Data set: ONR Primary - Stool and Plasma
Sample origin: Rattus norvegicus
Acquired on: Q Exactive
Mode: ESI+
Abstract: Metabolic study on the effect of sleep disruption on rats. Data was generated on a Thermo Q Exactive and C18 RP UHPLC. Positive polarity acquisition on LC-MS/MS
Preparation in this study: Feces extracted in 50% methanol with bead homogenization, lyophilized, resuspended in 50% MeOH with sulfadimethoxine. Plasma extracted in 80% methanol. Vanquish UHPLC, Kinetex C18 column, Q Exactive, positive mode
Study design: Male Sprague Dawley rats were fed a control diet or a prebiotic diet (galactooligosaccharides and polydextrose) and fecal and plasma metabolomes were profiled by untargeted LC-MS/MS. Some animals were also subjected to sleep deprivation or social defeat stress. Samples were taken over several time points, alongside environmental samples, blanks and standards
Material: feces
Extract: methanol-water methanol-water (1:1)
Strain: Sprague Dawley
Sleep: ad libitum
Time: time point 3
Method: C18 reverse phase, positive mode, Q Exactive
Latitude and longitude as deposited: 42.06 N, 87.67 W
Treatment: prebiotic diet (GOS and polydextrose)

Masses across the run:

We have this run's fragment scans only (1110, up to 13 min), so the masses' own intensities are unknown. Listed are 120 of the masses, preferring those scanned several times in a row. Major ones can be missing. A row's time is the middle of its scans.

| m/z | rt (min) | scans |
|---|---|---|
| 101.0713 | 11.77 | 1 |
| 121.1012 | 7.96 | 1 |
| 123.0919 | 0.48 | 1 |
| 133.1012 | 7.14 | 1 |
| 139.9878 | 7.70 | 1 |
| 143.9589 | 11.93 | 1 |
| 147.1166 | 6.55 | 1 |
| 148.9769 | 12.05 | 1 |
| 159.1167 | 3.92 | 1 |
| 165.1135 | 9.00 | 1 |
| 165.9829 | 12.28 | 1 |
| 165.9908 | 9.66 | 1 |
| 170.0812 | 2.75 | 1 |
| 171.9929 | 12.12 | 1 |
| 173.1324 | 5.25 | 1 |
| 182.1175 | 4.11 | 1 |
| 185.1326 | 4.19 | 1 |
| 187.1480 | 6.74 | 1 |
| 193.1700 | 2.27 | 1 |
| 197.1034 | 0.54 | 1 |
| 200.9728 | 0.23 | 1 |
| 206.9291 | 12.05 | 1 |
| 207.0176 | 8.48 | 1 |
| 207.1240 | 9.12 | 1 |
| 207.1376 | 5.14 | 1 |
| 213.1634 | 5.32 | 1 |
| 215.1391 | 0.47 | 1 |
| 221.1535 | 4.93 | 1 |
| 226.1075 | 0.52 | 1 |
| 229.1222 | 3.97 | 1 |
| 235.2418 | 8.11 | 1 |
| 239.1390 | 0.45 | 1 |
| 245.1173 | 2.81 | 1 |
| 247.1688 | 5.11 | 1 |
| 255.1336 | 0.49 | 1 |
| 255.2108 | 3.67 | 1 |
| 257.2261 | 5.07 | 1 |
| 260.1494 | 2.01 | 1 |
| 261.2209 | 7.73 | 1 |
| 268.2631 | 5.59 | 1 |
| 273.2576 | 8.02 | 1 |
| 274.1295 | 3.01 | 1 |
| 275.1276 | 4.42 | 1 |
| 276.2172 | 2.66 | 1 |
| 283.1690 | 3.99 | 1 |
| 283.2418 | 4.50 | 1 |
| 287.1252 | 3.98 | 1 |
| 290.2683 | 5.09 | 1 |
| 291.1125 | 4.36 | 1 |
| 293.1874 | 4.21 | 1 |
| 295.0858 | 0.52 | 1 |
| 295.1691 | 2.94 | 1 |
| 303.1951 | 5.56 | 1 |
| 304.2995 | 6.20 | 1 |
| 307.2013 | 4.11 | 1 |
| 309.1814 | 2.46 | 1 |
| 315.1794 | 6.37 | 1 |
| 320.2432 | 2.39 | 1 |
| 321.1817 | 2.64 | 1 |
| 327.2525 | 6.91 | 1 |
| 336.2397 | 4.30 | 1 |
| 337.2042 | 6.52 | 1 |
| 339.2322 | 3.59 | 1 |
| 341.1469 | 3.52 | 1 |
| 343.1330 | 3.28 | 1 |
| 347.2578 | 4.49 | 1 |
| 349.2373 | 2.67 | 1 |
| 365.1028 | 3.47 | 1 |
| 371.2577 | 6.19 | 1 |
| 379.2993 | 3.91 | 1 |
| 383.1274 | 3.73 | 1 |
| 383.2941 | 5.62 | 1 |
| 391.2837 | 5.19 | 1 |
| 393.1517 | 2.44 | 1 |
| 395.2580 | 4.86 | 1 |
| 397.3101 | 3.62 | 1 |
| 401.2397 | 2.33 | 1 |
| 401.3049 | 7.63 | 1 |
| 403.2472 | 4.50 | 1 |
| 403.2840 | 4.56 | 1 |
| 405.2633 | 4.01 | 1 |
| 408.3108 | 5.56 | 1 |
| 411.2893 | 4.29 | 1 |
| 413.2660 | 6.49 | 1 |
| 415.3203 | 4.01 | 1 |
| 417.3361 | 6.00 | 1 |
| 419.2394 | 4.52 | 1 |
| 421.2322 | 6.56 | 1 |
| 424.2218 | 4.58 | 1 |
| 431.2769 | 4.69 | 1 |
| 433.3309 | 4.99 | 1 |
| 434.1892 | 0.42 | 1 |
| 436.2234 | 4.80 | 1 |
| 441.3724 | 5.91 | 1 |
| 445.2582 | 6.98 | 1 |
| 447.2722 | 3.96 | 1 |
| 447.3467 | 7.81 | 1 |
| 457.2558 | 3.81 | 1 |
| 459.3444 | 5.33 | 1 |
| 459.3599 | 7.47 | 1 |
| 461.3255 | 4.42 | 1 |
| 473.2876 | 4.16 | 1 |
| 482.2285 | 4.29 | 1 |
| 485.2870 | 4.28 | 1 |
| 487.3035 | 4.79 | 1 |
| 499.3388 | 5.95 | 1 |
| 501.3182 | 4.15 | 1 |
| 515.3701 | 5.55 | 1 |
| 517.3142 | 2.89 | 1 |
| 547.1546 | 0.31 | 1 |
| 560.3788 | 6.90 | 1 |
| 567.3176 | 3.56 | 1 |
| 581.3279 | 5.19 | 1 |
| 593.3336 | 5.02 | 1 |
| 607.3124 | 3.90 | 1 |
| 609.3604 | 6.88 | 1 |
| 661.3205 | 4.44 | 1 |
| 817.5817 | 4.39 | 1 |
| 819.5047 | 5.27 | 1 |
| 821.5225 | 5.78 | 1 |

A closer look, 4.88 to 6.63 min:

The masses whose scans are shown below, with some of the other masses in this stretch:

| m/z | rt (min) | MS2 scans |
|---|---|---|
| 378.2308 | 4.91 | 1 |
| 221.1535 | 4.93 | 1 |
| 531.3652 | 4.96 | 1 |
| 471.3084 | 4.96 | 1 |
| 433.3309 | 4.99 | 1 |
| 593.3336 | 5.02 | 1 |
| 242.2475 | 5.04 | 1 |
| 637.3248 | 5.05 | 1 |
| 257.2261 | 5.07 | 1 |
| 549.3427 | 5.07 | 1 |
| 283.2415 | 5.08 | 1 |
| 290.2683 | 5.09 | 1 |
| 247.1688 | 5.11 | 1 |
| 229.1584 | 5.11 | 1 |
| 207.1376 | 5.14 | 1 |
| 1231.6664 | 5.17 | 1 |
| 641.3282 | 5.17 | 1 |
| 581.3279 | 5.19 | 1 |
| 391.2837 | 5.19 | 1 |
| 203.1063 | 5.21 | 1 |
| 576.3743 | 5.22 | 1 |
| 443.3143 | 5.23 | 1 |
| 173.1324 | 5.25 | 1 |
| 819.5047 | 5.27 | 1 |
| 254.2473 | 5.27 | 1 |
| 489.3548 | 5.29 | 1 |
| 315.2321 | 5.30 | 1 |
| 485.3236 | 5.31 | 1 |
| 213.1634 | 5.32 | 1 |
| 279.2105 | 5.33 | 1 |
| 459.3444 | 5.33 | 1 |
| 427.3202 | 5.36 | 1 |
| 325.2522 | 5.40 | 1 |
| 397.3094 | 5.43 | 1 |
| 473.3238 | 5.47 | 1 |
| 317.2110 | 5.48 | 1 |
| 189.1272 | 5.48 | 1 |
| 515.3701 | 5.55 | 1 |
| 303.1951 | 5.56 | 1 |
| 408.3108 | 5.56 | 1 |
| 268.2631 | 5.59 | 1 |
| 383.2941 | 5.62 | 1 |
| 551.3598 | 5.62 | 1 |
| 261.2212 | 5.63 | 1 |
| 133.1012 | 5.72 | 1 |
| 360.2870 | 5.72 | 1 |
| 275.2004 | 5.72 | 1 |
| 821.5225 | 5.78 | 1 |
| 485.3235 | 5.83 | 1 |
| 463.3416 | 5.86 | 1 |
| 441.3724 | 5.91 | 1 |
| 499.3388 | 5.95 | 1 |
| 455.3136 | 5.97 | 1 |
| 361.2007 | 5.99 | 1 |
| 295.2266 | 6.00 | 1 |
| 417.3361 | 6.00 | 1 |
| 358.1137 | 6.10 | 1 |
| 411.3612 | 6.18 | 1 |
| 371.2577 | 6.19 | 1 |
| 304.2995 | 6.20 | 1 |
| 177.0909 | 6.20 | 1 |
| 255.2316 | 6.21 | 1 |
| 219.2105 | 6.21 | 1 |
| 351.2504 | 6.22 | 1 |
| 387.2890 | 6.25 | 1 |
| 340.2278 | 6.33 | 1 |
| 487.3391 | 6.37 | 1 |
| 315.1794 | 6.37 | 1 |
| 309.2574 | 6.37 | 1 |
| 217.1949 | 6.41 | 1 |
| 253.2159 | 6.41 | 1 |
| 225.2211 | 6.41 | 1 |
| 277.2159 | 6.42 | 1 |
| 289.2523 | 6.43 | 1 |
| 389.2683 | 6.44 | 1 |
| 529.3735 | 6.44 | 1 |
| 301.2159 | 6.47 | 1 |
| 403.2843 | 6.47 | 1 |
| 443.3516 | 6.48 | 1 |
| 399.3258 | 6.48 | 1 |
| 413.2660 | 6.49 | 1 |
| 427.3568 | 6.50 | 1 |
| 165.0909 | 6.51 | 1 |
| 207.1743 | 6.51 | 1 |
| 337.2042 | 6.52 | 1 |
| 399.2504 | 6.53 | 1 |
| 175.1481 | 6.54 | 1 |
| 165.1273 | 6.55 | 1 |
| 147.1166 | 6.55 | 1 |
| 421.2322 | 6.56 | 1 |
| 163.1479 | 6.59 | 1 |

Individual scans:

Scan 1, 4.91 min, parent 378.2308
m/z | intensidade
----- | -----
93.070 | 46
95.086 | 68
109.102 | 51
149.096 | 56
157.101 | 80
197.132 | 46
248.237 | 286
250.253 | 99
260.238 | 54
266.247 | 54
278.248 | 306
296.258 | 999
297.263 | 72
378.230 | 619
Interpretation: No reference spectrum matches. Tentative formulas, best first: C18H36NO5S+ 0.55. If right, neutral C18H35NO5S, [M+H]+. If C18H36NO5S+: fragment formulas: 296.258 C18H34NO2+, 278.248 C18H32NO+, 266.247 C17H32NO+, 250.253 C17H32N+, 248.237 C17H30N+, 197.132 C15H17+, 157.101 C12H13+, 149.096 C10H13O+, 109.102 C8H13+, 95.086 C7H11+, 93.070 C7H9+.

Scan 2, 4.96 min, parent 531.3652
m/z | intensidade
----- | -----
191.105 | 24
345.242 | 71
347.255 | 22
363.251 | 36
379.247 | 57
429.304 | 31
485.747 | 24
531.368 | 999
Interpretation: Composition C30H52NaO6+; not identified further. Confidence 0.91.
Assigned peaks: 191.105 = C10H16NaO2+; 345.242 = C22H33O3+; 363.251 = C20H36NaO4+; 379.247 = C22H35O5+; 531.368 = C30H52NaO6+ (precursor)

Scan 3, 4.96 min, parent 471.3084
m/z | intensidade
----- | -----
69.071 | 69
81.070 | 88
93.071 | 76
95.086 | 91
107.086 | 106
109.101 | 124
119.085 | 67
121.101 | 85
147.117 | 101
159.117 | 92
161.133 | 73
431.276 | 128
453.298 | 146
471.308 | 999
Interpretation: Ion C27H44NaO5+, likely [M+Na]+ of C27H44O5; structure open. This scan alone may not settle the call. Confidence 0.92.
Assigned peaks: 69.071 = C5H9+; 81.070 = C6H9+; 93.071 = C7H9+; 95.086 = C7H11+; 107.086 = C8H11+; 109.101 = C8H13+; 119.085 = C9H11+; 147.117 = C11H15+; 159.117 = C12H15+; 161.133 = C12H17+; 431.276 = C24H40NaO5+ (C3H4 lost); 453.298 = C27H42NaO4+ (H2O lost); 471.308 = C27H44NaO5+ (precursor)

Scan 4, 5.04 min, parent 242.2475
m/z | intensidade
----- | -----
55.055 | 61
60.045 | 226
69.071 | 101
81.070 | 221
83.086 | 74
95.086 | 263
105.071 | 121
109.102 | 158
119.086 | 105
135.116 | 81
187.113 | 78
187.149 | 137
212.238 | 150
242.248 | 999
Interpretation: Composition C15H32NO+; not identified further. Confidence 1.00.
Assigned peaks: 55.055 = C4H7+; 60.045 = C2H6NO+; 69.071 = C5H9+; 81.070 = C6H9+; 83.086 = C6H11+; 95.086 = C7H11+; 109.102 = C8H13+; 212.238 = C14H30N+ (CH2O lost); 242.248 = C15H32NO+ (precursor)
Possible structures for C15H31NO [M+H]+ (probability): 2-aminopentadec-4-en-1-ol, CCCCCCCCCCC=CCC(N)CO, p=40%; 2-oxopentadecanylammonium chloride, CCCCCCCCCCCCCC(=O)CN, p=4%; not listed, p=56%

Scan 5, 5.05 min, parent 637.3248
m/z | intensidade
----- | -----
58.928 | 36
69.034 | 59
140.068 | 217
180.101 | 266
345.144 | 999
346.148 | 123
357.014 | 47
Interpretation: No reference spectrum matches. Formula: undetermined. Fragments with one fitting formula: 69.034 C4H5O+.

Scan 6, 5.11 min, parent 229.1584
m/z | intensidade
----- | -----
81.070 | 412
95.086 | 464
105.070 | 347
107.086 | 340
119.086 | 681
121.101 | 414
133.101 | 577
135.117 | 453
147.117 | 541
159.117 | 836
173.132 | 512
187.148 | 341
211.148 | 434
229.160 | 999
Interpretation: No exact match. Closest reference: Sclareolide, CC1(C)CCCC2(C)C1CCC1(C)OC(=O)CC12 ([M+H-H2O]+ 233.1900), shifted by -4.0313 (-H4). Ion formula C16H21O+. The formula is firmer than the structure.
Assigned peaks: 81.070 = C6H9+; 95.086 = C7H11+; 105.070 = C8H9+; 107.086 = C8H11+; 119.086 = C9H11+; 133.101 = C10H13+ (C6H8O lost); 135.117 = C10H15+ (C6H6O lost); 147.117 = C11H15+ (C5H6O lost); 159.117 = C12H15+ (C4H6O lost); 173.132 = C13H17+ (C3H4O lost); 187.148 = C14H19+ (C2H2O lost); 211.148 = C16H19+ (H2O lost); 229.160 = C16H21O+ (precursor)

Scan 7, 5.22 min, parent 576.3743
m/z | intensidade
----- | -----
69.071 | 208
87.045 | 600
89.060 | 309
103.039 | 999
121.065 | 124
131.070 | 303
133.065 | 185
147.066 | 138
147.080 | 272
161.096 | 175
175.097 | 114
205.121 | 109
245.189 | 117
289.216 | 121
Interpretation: Ion C29H54NO10+, likely [M+NH4]+ of C29H50O10; structure open. Confidence 0.93.
Assigned peaks: 69.071 = C5H9+; 87.045 = C4H7O2+; 89.060 = C4H9O2+; 103.039 = C4H7O3+; 121.065 = C8H9O+; 131.070 = C6H11O3+; 133.065 = C9H9O+; 147.066 = C6H11O4+; 147.080 = C10H11O+; 161.096 = C11H13O+; 175.097 = C8H15O4+; 245.189 = C17H25O+; 289.216 = C19H29O2+

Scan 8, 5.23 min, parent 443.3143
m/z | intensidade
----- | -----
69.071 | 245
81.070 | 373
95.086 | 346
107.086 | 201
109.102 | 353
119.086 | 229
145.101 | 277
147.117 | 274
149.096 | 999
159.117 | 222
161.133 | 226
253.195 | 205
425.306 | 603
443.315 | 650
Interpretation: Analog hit: 9-acetyl-17-hydroxy-10,14-dimethyl-20-oxahexacyclo[11.9.0.0<2,10>.0<4,9>.0<14, 19>.0<19,21>]docosane | CC(=O)C12CCCCC1CC1C3CC4OC45CC(O)CCC5(C)C3CCC12C | [M+H]+ | delta +56.0262 | +C3H4O. That gives C28H42O4 ([M+H]+). Treat the relationship as a lead only.
Assigned peaks: 81.070 = C6H9+; 95.086 = C7H11+; 107.086 = C8H11+; 109.102 = C8H13+; 119.086 = C9H11+; 145.101 = C11H13+; 147.117 = C11H15+; 149.096 = C10H13O+; 159.117 = C12H15+; 161.133 = C12H17+; 425.306 = C28H41O3+ (H2O lost); 443.315 = C28H43O4+ (precursor)

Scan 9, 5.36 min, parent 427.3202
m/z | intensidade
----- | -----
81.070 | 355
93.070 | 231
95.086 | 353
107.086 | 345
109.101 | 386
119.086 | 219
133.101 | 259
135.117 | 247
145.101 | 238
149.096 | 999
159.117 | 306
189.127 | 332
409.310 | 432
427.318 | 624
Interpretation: Level 3: related to the [M+H-H2O]+ ion of 9-acetyl-17-hydroxy-10,14-dimethyl-20-oxahexacyclo[11.9.0.0<2,10>.0<4,9>.0<14, 19>.0<19,21>]docosane, CC(=O)C12CCCCC1CC1C3CC4OC45CC(O)CCC5(C)C3CCC12C, with +C3H6O (+58.0419 Da). Ion formula C28H43O3+. The formula is firmer than the structure.
Assigned peaks: 81.070 = C6H9+; 93.070 = C7H9+; 95.086 = C7H11+; 107.086 = C8H11+; 109.101 = C8H13+; 119.086 = C9H11+; 133.101 = C10H13+; 135.117 = C10H15+; 145.101 = C11H13+; 149.096 = C10H13O+; 159.117 = C12H15+; 189.127 = C13H17O+; 409.310 = C28H41O2+ (H2O lost); 427.318 = C28H43O3+ (precursor)

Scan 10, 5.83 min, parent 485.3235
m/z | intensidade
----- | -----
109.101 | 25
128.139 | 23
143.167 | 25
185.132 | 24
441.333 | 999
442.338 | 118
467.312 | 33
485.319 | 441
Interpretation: Ion C28H46NaO5+, likely [M+Na]+ of C28H46O5; structure open. Confidence 0.96. Class: Steroids and steroid derivatives.
Assigned peaks: 441.333 = C27H46NaO3+ (CO2 lost); 485.319 = C28H46NaO5+ (precursor)

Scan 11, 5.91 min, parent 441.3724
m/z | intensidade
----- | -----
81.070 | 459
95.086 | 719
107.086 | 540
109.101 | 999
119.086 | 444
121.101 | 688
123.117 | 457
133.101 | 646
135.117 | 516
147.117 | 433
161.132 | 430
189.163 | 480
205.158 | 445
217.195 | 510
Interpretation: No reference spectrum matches. Formula: undetermined. Fragments with one fitting formula: 161.132 C12H17+, 147.117 C11H15+, 135.117 C10H15+, 133.101 C10H13+, 123.117 C9H15+, 119.086 C9H11+, 109.101 C8H13+, 107.086 C8H11+, 95.086 C7H11+, 81.070 C6H9+.

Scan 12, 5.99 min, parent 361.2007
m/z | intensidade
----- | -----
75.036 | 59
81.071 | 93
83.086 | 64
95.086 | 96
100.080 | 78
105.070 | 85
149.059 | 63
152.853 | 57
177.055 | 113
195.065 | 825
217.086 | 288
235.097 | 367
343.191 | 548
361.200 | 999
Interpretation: Composition C21H29O5+; not identified further. Confidence 1.00.
Assigned peaks: 81.071 = C6H9+; 83.086 = C6H11+; 95.086 = C7H11+; 105.070 = C8H9+; 177.055 = C10H9O3+; 195.065 = C10H11O4+; 217.086 = C13H13O3+; 235.097 = C13H15O4+; 343.191 = C21H27O4+ (H2O lost); 361.200 = C21H29O5+ (precursor)

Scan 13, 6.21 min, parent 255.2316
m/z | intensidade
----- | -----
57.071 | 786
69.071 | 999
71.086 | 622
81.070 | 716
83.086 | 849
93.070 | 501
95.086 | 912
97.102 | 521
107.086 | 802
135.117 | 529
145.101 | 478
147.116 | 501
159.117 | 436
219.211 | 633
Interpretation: Composition C16H31O2+; not identified further. Confidence 1.00. Class: Fatty Acyls.
Assigned peaks: 57.071 = C4H9+; 69.071 = C5H9+; 71.086 = C5H11+; 81.070 = C6H9+; 83.086 = C6H11+; 93.070 = C7H9+; 95.086 = C7H11+; 97.102 = C7H13+; 107.086 = C8H11+; 135.117 = C10H15+; 219.211 = C16H27+ (2 H2O lost)

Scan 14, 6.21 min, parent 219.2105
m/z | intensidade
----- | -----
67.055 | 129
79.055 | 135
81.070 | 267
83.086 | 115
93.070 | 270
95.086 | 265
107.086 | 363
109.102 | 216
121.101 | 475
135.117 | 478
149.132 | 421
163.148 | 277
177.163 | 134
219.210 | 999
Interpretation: Composition C16H27+; not identified further. Confidence 1.00.
Assigned peaks: 67.055 = C5H7+; 79.055 = C6H7+; 81.070 = C6H9+; 83.086 = C6H11+; 93.070 = C7H9+; 95.086 = C7H11+; 107.086 = C8H11+; 109.102 = C8H13+; 135.117 = C10H15+ (C6H12 lost); 149.132 = C11H17+ (C5H10 lost); 163.148 = C12H19+ (C4H8 lost); 177.163 = C13H21+ (C3H6 lost); 219.210 = C16H27+ (precursor)

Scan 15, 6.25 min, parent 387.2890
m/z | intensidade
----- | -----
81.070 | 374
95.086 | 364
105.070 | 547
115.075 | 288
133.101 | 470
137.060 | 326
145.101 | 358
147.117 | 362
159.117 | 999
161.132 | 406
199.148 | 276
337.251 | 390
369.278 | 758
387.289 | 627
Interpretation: Composition C25H39O3+; not identified further. Confidence 1.00. Class: Steroids and steroid derivatives.
Assigned peaks: 81.070 = C6H9+; 95.086 = C7H11+; 105.070 = C8H9+; 115.075 = C6H11O2+; 133.101 = C10H13+; 137.060 = C8H9O2+; 145.101 = C11H13+; 147.117 = C11H15+; 159.117 = C12H15+; 161.132 = C12H17+; 199.148 = C15H19+; 369.278 = C25H37O2+ (H2O lost); 387.289 = C25H39O3+ (precursor)

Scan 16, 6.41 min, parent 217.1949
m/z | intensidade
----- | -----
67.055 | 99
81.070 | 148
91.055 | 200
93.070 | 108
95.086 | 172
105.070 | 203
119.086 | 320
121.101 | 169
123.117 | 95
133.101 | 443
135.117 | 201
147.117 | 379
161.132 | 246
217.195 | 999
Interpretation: Composition C16H25+; not identified further. Confidence 1.00.
Assigned peaks: 67.055 = C5H7+; 81.070 = C6H9+; 91.055 = C7H7+; 93.070 = C7H9+; 95.086 = C7H11+; 105.070 = C8H9+; 119.086 = C9H11+ (C7H14 lost); 123.117 = C9H15+ (C7H10 lost); 133.101 = C10H13+ (C6H12 lost); 135.117 = C10H15+ (C6H10 lost); 147.117 = C11H15+ (C5H10 lost); 161.132 = C12H17+ (C4H8 lost); 217.195 = C16H25+ (precursor)

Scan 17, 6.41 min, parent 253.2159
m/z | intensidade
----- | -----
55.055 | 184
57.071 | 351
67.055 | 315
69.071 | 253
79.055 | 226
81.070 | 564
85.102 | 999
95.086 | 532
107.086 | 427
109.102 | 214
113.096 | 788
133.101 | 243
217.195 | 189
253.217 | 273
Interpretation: Composition C16H29O2+; not identified further. Confidence 1.00. Class: Fatty Acyls.
Assigned peaks: 55.055 = C4H7+; 57.071 = C4H9+; 67.055 = C5H7+; 69.071 = C5H9+; 79.055 = C6H7+; 81.070 = C6H9+; 85.102 = C6H13+; 95.086 = C7H11+; 107.086 = C8H11+; 109.102 = C8H13+; 113.096 = C7H13O+; 133.101 = C10H13+; 217.195 = C16H25+ (2 H2O lost); 253.217 = C16H29O2+ (precursor)
Possible structures for C16H30O3 [M+H-H2O]+ (probability): 10-keto palmitic acid, CCCCCCC(=O)CCCCCCCCC(=O)O, p=35%; not listed, p=65%

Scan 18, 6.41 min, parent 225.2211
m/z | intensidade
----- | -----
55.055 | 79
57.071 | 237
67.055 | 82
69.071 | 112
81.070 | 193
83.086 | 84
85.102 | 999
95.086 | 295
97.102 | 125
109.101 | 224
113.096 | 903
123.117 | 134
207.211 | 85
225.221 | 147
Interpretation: Composition C15H29O+; not identified further. Confidence 0.99.
Assigned peaks: 55.055 = C4H7+; 57.071 = C4H9+; 67.055 = C5H7+; 69.071 = C5H9+; 81.070 = C6H9+; 83.086 = C6H11+; 85.102 = C6H13+; 95.086 = C7H11+; 97.102 = C7H13+; 109.101 = C8H13+; 113.096 = C7H13O+; 123.117 = C9H15+; 207.211 = C15H27+ (H2O lost); 225.221 = C15H29O+ (precursor)

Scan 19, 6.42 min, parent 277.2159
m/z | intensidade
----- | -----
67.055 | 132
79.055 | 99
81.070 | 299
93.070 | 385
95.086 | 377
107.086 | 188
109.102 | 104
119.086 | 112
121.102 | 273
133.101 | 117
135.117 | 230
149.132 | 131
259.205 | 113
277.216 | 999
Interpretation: Composition C18H29O2+; not identified further. Confidence 1.00. Class: Fatty Acyls.
Assigned peaks: 67.055 = C5H7+; 79.055 = C6H7+; 81.070 = C6H9+; 93.070 = C7H9+; 95.086 = C7H11+; 107.086 = C8H11+; 109.102 = C8H13+; 119.086 = C9H11+; 133.101 = C10H13+; 135.117 = C10H15+; 149.132 = C11H17+; 277.216 = C18H29O2+ (precursor)

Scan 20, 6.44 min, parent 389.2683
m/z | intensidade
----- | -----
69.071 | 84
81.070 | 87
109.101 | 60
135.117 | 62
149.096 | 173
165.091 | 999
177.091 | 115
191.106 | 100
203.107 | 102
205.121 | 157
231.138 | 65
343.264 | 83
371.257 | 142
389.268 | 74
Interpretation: Composition C24H37O4+; not identified further. Confidence 1.00. Class: Prenol lipids.
Assigned peaks: 69.071 = C5H9+; 81.070 = C6H9+; 109.101 = C8H13+; 135.117 = C10H15+; 149.096 = C10H13O+; 165.091 = C10H13O2+; 177.091 = C11H13O2+; 191.106 = C12H15O2+; 203.107 = C13H15O2+; 231.138 = C15H19O2+; 343.264 = C23H35O2+ (CH2O2 lost); 371.257 = C24H35O3+ (H2O lost); 389.268 = C24H37O4+ (precursor)

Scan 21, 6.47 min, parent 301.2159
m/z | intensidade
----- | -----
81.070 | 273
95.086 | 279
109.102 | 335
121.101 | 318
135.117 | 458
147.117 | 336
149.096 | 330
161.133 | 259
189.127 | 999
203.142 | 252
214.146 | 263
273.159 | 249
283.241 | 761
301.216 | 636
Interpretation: Composition C20H29O2+; not identified further. Confidence 0.99.
Assigned peaks: 81.070 = C6H9+; 95.086 = C7H11+; 109.102 = C8H13+; 135.117 = C10H15+; 147.117 = C11H15+; 149.096 = C10H13O+; 161.133 = C12H17+; 189.127 = C13H17O+; 203.142 = C14H19O+ (C6H10O lost); 301.216 = C20H29O2+ (precursor)
Possible structures for C20H28O2 [M+H]+ (probability): CC(C)(O)c1ccc2c(c1)CCC1C(C)(C=O)CCCC21C, p=9%; CC(C)c1ccc2c(c1)C(O)CC1C(C)(C=O)CCCC21C, p=7%; 18-Oxoferruginol, CC(C)c1cc2c(cc1O)C1(C)CCCC(C)(C=O)C1CC2, p=3%; not listed, p=81%

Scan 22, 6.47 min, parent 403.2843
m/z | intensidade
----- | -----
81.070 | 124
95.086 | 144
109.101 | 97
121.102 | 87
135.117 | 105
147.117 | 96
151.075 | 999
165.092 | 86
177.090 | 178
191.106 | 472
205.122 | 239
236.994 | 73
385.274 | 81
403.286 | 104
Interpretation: Composition C25H39O4+; not identified further. Confidence 1.00. Class: Prenol lipids.
Assigned peaks: 81.070 = C6H9+; 95.086 = C7H11+; 109.101 = C8H13+; 135.117 = C10H15+; 147.117 = C11H15+; 151.075 = C9H11O2+; 165.092 = C10H13O2+; 177.090 = C11H13O2+; 191.106 = C12H15O2+; 205.122 = C13H17O2+; 385.274 = C25H37O3+ (H2O lost); 403.286 = C25H39O4+ (precursor)

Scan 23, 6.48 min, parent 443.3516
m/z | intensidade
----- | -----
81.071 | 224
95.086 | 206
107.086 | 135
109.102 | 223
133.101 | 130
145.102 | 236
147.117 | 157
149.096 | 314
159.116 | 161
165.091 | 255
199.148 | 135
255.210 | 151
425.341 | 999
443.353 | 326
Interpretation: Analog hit: 7alpha-Hydroxycholesterol | CC(C)CCCC(C)C1CCC2C3C(O)C=C4CC(O)CCC4(C)C3CCC12C | [M+H-H2O]+ | delta +58.0055 | +C2H2O2. Ion formula C29H47O3+. The formula is firmer than the structure.
Assigned peaks: 81.071 = C6H9+; 95.086 = C7H11+; 107.086 = C8H11+; 109.102 = C8H13+; 133.101 = C10H13+; 145.102 = C11H13+; 147.117 = C11H15+; 159.116 = C12H15+; 165.091 = C10H13O2+; 199.148 = C15H19+; 255.210 = C19H27+; 425.341 = C29H45O2+ (H2O lost); 443.353 = C29H47O3+ (precursor)

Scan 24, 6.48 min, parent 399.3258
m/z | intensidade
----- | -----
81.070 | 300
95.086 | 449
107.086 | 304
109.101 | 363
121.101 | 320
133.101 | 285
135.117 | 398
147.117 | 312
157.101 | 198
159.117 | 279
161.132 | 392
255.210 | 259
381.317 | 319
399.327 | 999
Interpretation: Composition C27H43O2+; not identified further. Confidence 1.00.
Assigned peaks: 81.070 = C6H9+; 95.086 = C7H11+; 107.086 = C8H11+; 109.101 = C8H13+; 133.101 = C10H13+; 135.117 = C10H15+; 147.117 = C11H15+; 157.101 = C12H13+; 159.117 = C12H15+; 161.132 = C12H17+; 255.210 = C19H27+; 381.317 = C27H41O+ (H2O lost); 399.327 = C27H43O2+ (precursor)
Possible structures (probability): 3-hydroxy-5-cholestenoic acid, CC(CCCC(C)C1CCC2C3CC=C4CC(O)CCC4(C)C3CCC12C)C(=O)O as [M+H-H2O]+, p=6%; 3beta,7beta-Dihydroxy-5beta-cholestan-26-oic acid, CC(CCCC(C)C1CCC2C3C(O)CC4CC(O)CCC4(C)C3CCC12C)C(=O)O as [M+H-2H2O]+, p=6%; not listed, p=88%

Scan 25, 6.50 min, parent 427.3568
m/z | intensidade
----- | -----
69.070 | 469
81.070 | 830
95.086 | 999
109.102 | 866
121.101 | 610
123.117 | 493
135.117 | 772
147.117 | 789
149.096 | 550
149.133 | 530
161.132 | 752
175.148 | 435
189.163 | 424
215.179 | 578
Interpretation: Level 3: related to the [M+H-H2O]+ ion of 24(S)-hydroxycholesterol, CC(C)C(O)CCC(C)C1CCC2C3CC=C4CC(O)CCC4(C)C3CCC12C, with +C2H2O (+42.0106 Da). That gives C29H47O2+. The scaffold is a hypothesis.
Assigned peaks: 69.070 = C5H9+; 81.070 = C6H9+; 95.086 = C7H11+; 109.102 = C8H13+; 123.117 = C9H15+; 135.117 = C10H15+; 147.117 = C11H15+; 149.096 = C10H13O+; 149.133 = C11H17+; 161.132 = C12H17+; 175.148 = C13H19+; 215.179 = C16H23+

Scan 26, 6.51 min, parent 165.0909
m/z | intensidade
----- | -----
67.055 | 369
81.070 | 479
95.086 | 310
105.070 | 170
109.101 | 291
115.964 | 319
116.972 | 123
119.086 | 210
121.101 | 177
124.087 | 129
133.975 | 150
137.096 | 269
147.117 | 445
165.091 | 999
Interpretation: Composition C10H13O2+; not identified further. Confidence 0.99.
Assigned peaks: 67.055 = C5H7+ (C5H6O2 lost); 81.070 = C6H9+ (C4H4O2 lost); 95.086 = C7H11+ (C3H2O2 lost); 105.070 = C8H9+ (C2H4O2 lost); 109.101 = C8H13+ (C2O2 lost); 119.086 = C9H11+ (CH2O2 lost); 137.096 = C9H13O+ (CO lost); 165.091 = C10H13O2+ (precursor)
Possible structures for C10H12O2 [M+H]+ (probability): CC1=C2CCC(C)C=C2OC1=O, p=15%; 2,4,6-trimethylbenzoic acid, Cc1cc(C)c(C(=O)O)c(C)c1, p=8%; 3,5,5-trimethyl-4H-cyclopenta[b]furan-2-one, CC1=C2CC(C)(C)C=C2OC1=O, p=4%; 3,7-dimethyl-5,6-dihydro-4H-1-benzofuran-2-one, CC1=C2OC(=O)C(C)=C2CCC1, p=3%; not listed, p=70%

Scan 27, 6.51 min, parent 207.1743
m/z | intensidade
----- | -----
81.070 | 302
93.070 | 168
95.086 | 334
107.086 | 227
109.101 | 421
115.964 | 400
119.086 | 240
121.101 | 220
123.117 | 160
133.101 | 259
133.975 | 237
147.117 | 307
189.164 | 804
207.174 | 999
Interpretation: Composition C14H23O+; not identified further. Confidence 1.00.
Assigned peaks: 81.070 = C6H9+; 93.070 = C7H9+; 95.086 = C7H11+; 107.086 = C8H11+; 109.101 = C8H13+ (C6H10O lost); 119.086 = C9H11+ (C5H12O lost); 123.117 = C9H15+ (C5H8O lost); 133.101 = C10H13+ (C4H10O lost); 147.117 = C11H15+ (C3H8O lost); 189.164 = C14H21+ (H2O lost); 207.174 = C14H23O+ (precursor)

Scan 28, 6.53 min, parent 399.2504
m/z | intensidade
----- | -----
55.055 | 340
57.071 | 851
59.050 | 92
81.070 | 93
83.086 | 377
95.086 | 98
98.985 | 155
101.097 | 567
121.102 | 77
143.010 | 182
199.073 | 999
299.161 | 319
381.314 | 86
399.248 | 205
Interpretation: C18H39O7P, seen as [M+H]+; assigned to Tri(butoxyethyl)phosphate, CCCCOCCOP(=O)(OCCOCCCC)OCCOCCCC. Confidence 0.96. Class: Organic phosphoric acids and derivatives.
Assigned peaks: 55.055 = C4H7+; 57.071 = C4H9+ (piece *CCCC); 59.050 = C3H7O+; 81.070 = C6H9+; 83.086 = C6H11+; 95.086 = C7H11+; 98.985 = H4O4P+; 101.097 = C6H13O+ (piece *CCOCCCC); 143.010 = C2H8O5P+; 199.073 = C6H16O5P+; 299.161 = C12H28O6P+ (piece *OP(=O)(OCCOCCCC)OCCOCCCC); 399.248 = C18H40O7P+ (precursor)
Possible structures for C18H39O7P [M+H]+ (probability): Tri(butoxyethyl)phosphate, CCCCOCCOP(=O)(OCCOCCCC)OCCOCCCC, p=96%; not listed, p=4%

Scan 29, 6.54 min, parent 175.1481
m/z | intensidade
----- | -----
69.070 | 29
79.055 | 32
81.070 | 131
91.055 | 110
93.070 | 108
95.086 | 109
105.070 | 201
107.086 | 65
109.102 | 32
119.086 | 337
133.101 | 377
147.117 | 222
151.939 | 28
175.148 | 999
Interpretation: Composition C13H19+; not identified further. Confidence 1.00.
Assigned peaks: 69.070 = C5H9+; 79.055 = C6H7+ (C7H12 lost); 81.070 = C6H9+ (C7H10 lost); 91.055 = C7H7+ (C6H12 lost); 93.070 = C7H9+ (C6H10 lost); 95.086 = C7H11+ (C6H8 lost); 105.070 = C8H9+ (C5H10 lost); 107.086 = C8H11+ (C5H8 lost); 109.102 = C8H13+ (C5H6 lost); 119.086 = C9H11+ (C4H8 lost); 133.101 = C10H13+ (C3H6 lost); 147.117 = C11H15+ (C2H4 lost); 175.148 = C13H19+ (precursor)

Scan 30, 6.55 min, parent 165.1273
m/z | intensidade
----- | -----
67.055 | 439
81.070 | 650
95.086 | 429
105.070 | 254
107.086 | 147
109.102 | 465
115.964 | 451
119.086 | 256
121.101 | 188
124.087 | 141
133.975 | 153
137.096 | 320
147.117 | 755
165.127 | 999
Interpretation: Composition C11H17O+; not identified further. Confidence 1.00.
Assigned peaks: 67.055 = C5H7+ (C6H10O lost); 81.070 = C6H9+ (C5H8O lost); 95.086 = C7H11+ (C4H6O lost); 105.070 = C8H9+ (C3H8O lost); 107.086 = C8H11+ (C3H6O lost); 109.102 = C8H13+ (C3H4O lost); 119.086 = C9H11+ (C2H6O lost); 137.096 = C9H13O+ (C2H4 lost); 147.117 = C11H15+ (H2O lost); 165.127 = C11H17O+ (precursor)

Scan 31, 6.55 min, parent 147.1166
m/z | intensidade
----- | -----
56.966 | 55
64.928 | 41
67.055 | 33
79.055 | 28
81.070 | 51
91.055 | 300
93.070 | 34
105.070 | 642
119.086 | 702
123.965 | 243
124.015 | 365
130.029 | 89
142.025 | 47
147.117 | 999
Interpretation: Composition C11H15+; not identified further. Confidence 1.00.
Assigned peaks: 67.055 = C5H7+ (C6H8 lost); 79.055 = C6H7+ (C5H8 lost); 81.070 = C6H9+ (C5H6 lost); 91.055 = C7H7+ (C4H8 lost); 93.070 = C7H9+ (C4H6 lost); 105.070 = C8H9+ (C3H6 lost); 119.086 = C9H11+ (C2H4 lost); 147.117 = C11H15+ (precursor)

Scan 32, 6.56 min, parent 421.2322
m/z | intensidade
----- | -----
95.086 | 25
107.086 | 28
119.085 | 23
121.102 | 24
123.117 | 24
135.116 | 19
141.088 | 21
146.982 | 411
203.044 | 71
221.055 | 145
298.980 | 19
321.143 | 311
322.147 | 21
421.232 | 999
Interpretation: Elutes with scan 28, and the two masses fit one molecule, C18H39O7P, as [M+H]+ there and [M+Na]+ here. That would make the ion C18H39NaO7P+.
Assigned peaks: 95.086 = C7H11+; 107.086 = C8H11+; 119.085 = C9H11+; 123.117 = C9H15+; 135.116 = C10H15+; 141.088 = C6H14NaO2+; 146.982 = C2H5NaO4P+; 203.044 = C6H13NaO4P+; 221.055 = C6H15NaO5P+; 321.143 = C12H27NaO6P+; 421.232 = C18H39NaO7P+ (precursor)
Possible structures for C18H39O7P [M+Na]+ (probability): Tri(butoxyethyl)phosphate, CCCCOCCOP(=O)(OCCOCCCC)OCCOCCCC, p=17%; not listed, p=83%

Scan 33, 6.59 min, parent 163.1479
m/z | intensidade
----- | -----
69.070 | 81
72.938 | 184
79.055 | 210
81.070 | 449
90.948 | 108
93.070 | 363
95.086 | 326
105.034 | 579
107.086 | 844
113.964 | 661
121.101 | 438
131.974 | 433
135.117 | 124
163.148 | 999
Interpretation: Composition C12H19+; not identified further. Confidence 0.99.
Assigned peaks: 69.070 = C5H9+ (C7H10 lost); 79.055 = C6H7+ (C6H12 lost); 81.070 = C6H9+ (C6H10 lost); 93.070 = C7H9+ (C5H10 lost); 95.086 = C7H11+ (C5H8 lost); 107.086 = C8H11+ (C4H8 lost); 135.117 = C10H15+ (C2H4 lost); 163.148 = C12H19+ (precursor)

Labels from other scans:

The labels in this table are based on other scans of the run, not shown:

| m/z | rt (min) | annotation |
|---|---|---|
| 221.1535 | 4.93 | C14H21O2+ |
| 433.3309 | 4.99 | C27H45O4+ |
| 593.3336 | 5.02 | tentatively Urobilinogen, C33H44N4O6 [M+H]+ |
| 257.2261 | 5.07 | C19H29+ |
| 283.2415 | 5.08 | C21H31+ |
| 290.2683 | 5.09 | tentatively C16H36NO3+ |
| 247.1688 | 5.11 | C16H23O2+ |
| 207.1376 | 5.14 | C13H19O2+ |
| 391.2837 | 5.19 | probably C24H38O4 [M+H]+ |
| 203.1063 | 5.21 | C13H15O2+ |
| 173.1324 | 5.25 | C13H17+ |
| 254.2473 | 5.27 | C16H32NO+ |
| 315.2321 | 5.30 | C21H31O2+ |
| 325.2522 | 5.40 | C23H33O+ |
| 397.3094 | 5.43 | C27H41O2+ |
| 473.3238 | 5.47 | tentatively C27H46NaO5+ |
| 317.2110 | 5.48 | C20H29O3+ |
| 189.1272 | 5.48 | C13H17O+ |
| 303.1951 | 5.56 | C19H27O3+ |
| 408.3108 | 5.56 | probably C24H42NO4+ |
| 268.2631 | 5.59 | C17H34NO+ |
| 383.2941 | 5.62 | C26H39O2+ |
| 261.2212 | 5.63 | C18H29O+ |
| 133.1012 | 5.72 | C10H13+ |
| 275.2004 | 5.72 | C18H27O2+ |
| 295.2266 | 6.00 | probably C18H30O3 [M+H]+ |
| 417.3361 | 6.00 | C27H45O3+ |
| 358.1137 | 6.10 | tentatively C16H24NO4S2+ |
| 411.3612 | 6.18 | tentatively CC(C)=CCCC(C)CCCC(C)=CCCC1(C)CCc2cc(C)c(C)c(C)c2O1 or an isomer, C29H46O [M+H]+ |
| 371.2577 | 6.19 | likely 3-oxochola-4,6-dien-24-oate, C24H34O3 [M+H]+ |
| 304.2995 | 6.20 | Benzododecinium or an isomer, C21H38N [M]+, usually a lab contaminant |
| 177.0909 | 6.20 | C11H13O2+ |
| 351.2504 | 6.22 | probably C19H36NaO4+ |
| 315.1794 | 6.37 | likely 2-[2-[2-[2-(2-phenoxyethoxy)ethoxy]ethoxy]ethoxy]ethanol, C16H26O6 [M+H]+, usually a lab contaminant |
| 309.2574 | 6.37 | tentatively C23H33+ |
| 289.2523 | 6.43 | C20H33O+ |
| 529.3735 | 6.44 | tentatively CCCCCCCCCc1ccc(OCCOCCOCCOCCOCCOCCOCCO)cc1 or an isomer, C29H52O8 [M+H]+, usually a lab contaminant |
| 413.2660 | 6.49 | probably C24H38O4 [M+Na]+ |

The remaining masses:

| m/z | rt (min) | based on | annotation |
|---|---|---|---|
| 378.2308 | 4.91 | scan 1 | not assigned |
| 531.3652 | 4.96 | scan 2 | C30H52NaO6+ |
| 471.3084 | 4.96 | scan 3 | probably C27H44O5 [M+Na]+ |
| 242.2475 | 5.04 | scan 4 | C15H32NO+ |
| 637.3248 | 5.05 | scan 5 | not assigned |
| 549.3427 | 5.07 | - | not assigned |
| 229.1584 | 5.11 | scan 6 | C16H21O+ |
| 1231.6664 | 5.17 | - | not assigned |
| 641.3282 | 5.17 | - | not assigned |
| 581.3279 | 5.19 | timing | probably [M+Na]+ of the molecule that gives 576.3743 (C29H50O10) |
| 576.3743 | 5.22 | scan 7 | probably C29H50O10 [M+NH4]+ |
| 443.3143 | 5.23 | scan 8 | probably C28H42O4 [M+H]+ |
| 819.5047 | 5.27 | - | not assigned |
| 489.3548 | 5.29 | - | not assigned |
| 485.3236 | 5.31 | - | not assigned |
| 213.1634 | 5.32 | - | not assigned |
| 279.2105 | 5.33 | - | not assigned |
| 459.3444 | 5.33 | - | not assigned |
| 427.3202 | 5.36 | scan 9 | C28H43O3+ |
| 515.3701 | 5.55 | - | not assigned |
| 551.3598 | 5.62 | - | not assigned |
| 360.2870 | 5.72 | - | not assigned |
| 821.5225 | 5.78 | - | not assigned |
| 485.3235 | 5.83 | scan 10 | probably C28H46O5 [M+Na]+ |
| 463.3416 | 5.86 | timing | probably [M+H]+ of the molecule that gives 485.3235 (C28H46O5) |
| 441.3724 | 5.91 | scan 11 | not assigned |
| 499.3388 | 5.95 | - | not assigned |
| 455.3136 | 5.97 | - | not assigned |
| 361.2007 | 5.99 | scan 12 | C21H29O5+ |
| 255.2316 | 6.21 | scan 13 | C16H31O2+ |
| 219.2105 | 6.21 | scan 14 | C16H27+ |
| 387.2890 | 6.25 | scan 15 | C25H39O3+ |
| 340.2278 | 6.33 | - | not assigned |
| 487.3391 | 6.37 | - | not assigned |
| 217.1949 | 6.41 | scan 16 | C16H25+ |
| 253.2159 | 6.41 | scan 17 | C16H29O2+ |
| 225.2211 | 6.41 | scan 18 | C15H29O+ |
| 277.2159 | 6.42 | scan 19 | C18H29O2+ |
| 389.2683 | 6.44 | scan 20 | C24H37O4+ |
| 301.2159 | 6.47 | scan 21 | C20H29O2+ |
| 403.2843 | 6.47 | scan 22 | C25H39O4+ |
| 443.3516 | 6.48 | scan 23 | C29H47O3+ |
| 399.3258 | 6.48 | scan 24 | C27H43O2+ |
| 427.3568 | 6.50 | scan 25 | C29H47O2+ |
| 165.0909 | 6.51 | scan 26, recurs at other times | C10H13O2+ (perhaps background, or a peak's tail) |
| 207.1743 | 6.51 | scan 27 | C14H23O+ |
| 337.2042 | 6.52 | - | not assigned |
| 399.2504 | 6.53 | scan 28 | Tri(butoxyethyl)phosphate, C18H39O7P [M+H]+, usually a lab contaminant |
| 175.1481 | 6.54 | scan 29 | C13H19+ |
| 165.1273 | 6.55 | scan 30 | C11H17O+ |
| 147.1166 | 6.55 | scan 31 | C11H15+ |
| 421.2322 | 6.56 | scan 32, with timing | probably [M+Na]+ of the molecule that gives 399.2504 (Tri(butoxyethyl)phosphate), usually a lab contaminant |
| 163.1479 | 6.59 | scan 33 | C12H19+ |

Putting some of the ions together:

- At 5.22 min, 2 masses probably come from one molecule, C29H50O10: 576.3743 [M+NH4]+ and 581.3279 [M+Na]+.
- At 5.83 min, 2 masses probably come from one molecule, C28H46O5: 485.3235 [M+Na]+ and 463.3416 [M+H]+.
- At 6.53 min, 2 masses probably come from one molecule, Tri(butoxyethyl)phosphate (C18H39O7P), usually a lab contaminant: 399.2504 [M+H]+ and 421.2322 [M+Na]+.